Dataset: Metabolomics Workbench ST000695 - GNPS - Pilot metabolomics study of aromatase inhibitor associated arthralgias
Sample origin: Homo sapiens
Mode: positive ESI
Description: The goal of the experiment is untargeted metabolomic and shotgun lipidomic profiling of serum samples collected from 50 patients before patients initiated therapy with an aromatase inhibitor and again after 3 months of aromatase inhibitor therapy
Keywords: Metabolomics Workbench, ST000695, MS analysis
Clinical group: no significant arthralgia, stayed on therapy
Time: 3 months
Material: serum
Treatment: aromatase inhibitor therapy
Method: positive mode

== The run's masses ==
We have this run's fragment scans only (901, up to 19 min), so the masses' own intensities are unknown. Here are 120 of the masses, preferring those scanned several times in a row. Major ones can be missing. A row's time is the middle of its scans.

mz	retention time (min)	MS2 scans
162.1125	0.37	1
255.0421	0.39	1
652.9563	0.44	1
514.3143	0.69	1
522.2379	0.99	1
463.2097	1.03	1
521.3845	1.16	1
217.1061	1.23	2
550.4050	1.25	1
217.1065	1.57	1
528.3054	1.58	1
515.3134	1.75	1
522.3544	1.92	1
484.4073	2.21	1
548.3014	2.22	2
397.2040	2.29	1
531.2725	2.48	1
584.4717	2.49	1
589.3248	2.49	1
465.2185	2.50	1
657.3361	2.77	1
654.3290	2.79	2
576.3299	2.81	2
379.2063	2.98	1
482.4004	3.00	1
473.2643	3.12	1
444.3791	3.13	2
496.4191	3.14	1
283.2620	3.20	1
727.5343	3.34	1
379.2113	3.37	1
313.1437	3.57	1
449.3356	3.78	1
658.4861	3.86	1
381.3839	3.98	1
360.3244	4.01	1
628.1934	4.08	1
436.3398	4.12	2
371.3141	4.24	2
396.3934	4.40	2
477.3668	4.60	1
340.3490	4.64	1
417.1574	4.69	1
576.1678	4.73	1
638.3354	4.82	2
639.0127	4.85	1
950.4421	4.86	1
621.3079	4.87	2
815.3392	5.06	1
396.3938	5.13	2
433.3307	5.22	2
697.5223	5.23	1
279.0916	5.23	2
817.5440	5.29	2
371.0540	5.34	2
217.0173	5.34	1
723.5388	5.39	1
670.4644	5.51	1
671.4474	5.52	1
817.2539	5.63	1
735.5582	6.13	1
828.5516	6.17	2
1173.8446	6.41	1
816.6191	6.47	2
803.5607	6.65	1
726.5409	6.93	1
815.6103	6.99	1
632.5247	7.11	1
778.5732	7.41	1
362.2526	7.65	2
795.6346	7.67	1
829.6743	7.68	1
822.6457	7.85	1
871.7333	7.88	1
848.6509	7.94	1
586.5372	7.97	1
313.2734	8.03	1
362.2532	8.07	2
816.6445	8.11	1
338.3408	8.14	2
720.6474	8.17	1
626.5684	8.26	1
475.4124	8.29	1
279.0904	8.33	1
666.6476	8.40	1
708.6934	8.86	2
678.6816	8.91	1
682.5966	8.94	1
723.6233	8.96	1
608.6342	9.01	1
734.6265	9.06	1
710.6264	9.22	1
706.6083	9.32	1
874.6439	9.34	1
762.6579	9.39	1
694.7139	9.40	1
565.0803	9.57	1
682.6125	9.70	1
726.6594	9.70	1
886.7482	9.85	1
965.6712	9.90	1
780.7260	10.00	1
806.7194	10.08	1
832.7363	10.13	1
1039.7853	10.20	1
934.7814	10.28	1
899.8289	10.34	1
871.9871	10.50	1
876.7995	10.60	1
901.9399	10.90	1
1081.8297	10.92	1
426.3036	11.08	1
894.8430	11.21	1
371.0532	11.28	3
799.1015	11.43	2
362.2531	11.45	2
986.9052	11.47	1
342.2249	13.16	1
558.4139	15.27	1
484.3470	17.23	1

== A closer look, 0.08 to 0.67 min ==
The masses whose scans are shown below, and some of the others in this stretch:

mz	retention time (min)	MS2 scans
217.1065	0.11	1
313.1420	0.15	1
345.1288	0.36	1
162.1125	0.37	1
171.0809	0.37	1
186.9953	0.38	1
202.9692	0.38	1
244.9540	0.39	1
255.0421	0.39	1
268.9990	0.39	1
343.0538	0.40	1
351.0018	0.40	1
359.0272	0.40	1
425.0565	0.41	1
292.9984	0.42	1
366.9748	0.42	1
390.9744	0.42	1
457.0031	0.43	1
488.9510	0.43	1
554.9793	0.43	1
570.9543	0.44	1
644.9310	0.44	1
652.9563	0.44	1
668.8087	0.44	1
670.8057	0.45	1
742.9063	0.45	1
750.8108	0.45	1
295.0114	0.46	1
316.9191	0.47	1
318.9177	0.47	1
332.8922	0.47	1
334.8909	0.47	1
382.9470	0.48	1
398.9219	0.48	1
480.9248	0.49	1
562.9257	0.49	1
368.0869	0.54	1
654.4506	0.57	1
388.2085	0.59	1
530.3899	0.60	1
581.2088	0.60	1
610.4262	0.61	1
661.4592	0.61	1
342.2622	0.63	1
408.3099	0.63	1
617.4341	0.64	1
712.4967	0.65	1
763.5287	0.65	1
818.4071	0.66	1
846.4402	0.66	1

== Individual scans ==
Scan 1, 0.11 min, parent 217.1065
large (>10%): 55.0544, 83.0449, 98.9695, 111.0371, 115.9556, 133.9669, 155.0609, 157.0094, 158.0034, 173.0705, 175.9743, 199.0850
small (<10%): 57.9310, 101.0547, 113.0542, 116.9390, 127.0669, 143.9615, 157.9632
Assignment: Best ion formula, uncertain: C10H17O5+. A better scan would help confirm this.

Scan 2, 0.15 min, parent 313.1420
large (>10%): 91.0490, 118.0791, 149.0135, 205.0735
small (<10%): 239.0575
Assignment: Best ion formula, uncertain: C19H21O4+. Some main peaks are unassigned, so the spectrum may be mixed.

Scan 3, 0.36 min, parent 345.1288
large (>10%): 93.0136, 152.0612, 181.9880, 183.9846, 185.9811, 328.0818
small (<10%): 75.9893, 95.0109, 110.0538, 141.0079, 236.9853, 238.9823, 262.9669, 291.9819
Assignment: Ion formula C14H21N2O8+; adduct and structure open. A better scan would help confirm this.

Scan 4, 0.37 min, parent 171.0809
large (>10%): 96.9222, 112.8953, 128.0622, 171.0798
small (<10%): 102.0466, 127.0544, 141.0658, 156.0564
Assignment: Best ion formula, uncertain: C12H11O+. The call may need more than this one scan.
Fragment ions: 127.0544: C10H7+ loss of C2H4O | 128.0622: C10H8+• | 156.0564: C11H8O+• | 171.0798: C12H11O+ (precursor)

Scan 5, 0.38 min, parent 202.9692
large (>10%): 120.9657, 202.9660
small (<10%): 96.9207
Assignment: Likely salt cluster ion: C2H6O6PNa2+.

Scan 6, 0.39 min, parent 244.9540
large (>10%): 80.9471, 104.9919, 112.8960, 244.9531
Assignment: Likely inorganic or metal-containing ion.

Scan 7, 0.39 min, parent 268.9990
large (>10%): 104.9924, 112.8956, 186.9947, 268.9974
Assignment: Likely salt cluster ion: C6H9O6Na4+.

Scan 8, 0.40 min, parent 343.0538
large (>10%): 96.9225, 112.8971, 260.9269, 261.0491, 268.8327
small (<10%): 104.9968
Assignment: Likely inorganic or metal-containing ion.

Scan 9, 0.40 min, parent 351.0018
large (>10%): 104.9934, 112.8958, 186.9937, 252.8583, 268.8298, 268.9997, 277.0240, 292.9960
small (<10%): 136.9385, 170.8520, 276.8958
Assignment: Likely inorganic or metal-containing ion.

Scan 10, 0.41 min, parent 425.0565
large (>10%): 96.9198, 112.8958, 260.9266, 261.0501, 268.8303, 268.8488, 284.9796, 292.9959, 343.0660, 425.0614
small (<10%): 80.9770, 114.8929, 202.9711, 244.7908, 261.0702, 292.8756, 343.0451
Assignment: Likely inorganic or metal-containing ion.

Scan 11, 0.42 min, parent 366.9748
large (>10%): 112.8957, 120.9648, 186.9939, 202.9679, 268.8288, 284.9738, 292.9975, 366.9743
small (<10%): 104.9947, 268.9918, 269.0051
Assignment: Likely inorganic or metal-containing ion.

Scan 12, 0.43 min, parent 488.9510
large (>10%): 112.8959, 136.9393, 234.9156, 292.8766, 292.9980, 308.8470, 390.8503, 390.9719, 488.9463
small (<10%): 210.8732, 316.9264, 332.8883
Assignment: Likely inorganic or metal-containing ion.

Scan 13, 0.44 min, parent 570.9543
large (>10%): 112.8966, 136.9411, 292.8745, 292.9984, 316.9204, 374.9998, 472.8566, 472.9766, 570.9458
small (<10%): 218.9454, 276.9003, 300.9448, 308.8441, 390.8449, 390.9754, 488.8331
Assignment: Likely inorganic or metal-containing ion.

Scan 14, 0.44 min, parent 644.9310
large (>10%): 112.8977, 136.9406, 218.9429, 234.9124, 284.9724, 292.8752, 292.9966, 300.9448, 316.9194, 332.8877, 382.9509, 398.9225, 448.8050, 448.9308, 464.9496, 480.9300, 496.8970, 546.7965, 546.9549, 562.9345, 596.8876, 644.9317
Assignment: Likely inorganic or metal-containing ion.

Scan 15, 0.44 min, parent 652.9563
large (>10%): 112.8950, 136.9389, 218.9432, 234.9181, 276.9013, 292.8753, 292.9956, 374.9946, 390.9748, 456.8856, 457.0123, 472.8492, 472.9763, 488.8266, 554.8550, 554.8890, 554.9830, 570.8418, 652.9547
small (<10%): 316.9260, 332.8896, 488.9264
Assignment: Likely inorganic or metal-containing ion.

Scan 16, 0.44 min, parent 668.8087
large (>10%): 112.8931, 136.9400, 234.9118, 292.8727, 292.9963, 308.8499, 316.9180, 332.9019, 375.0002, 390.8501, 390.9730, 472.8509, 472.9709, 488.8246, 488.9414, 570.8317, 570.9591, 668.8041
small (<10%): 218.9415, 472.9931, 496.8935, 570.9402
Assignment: Likely inorganic or metal-containing ion.

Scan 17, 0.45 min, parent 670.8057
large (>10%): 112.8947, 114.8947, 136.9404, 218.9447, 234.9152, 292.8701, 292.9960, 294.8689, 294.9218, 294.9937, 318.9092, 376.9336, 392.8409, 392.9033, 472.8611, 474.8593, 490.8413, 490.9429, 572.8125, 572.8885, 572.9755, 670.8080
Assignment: Likely inorganic or metal-containing ion.

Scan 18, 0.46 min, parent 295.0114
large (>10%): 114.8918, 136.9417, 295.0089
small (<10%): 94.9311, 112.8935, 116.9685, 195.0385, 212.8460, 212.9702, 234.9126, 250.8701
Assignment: Likely inorganic or metal-containing ion.

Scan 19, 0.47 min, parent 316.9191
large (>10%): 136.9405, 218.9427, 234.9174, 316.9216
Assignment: Likely salt cluster ion: C4H9O8PNaK2+.

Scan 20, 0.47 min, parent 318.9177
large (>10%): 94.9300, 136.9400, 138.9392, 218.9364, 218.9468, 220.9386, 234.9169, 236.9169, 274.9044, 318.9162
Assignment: Likely inorganic or metal-containing ion.

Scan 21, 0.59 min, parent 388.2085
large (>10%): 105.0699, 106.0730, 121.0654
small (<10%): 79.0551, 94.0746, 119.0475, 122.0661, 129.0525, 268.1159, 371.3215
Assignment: Fragments with one fitting formula: 121.0654 C8H9O+, 105.0699 C8H9+, 79.0551 C6H7+. Formula: undetermined. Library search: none.

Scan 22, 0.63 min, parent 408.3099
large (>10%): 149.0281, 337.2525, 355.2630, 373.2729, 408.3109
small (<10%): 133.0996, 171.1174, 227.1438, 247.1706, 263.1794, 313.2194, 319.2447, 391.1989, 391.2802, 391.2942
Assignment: Best ion formula, uncertain: C24H42NO4+. The call may need more than this one scan.
Possible structures for C24H38O4 [M+NH4]+ (probability): Apocholic acid, CC(CCC(=O)O)C1CCC2=C3CCC4CC(O)CCC4(C)C3CC(O)C21C (0.18) | not listed (0.82)
Fragment ions: 171.1174: C13H15+ | 247.1706: C16H23O2+ | 319.2447: C24H31+ | 337.2525: C24H33O+ | 355.2630: C24H35O2+ loss of 2 H2O + NH3 | 373.2729: C24H37O3+ loss of H2O + NH3 | 408.3109: C24H42NO4+ (precursor)

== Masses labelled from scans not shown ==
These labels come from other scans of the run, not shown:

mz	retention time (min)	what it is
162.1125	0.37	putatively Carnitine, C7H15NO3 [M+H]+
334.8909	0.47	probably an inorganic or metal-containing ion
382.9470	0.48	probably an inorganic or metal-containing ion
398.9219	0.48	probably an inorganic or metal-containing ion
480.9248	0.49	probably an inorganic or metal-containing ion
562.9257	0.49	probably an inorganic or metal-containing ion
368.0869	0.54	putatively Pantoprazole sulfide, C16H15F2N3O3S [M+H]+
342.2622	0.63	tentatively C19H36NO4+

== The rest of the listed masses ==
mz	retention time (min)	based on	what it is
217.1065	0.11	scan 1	tentatively C10H17O5+
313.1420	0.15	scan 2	tentatively C19H21O4+ (the spectrum may be mixed)
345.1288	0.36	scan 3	probably C14H21N2O8+
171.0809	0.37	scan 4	tentatively C12H11O+
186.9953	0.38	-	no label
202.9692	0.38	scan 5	probably a salt cluster ion
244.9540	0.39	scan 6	probably an inorganic or metal-containing ion
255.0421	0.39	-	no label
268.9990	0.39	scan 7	probably a salt cluster ion
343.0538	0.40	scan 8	probably an inorganic or metal-containing ion
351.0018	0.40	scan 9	probably an inorganic or metal-containing ion
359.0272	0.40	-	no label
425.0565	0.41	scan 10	probably an inorganic or metal-containing ion
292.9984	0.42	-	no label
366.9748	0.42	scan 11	probably an inorganic or metal-containing ion
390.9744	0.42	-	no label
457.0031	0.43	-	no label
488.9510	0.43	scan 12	probably an inorganic or metal-containing ion
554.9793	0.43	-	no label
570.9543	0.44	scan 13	probably an inorganic or metal-containing ion
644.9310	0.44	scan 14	probably an inorganic or metal-containing ion
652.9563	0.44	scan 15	probably an inorganic or metal-containing ion
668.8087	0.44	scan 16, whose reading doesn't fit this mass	no label
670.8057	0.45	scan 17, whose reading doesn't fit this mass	no label
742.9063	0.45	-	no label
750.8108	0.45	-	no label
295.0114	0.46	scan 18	probably an inorganic or metal-containing ion
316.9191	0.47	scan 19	probably a salt cluster ion
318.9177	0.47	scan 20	probably an inorganic or metal-containing ion
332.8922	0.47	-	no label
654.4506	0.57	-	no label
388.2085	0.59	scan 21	no label
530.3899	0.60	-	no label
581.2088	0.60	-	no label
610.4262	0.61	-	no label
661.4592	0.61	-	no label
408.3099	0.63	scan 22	tentatively C24H42NO4+
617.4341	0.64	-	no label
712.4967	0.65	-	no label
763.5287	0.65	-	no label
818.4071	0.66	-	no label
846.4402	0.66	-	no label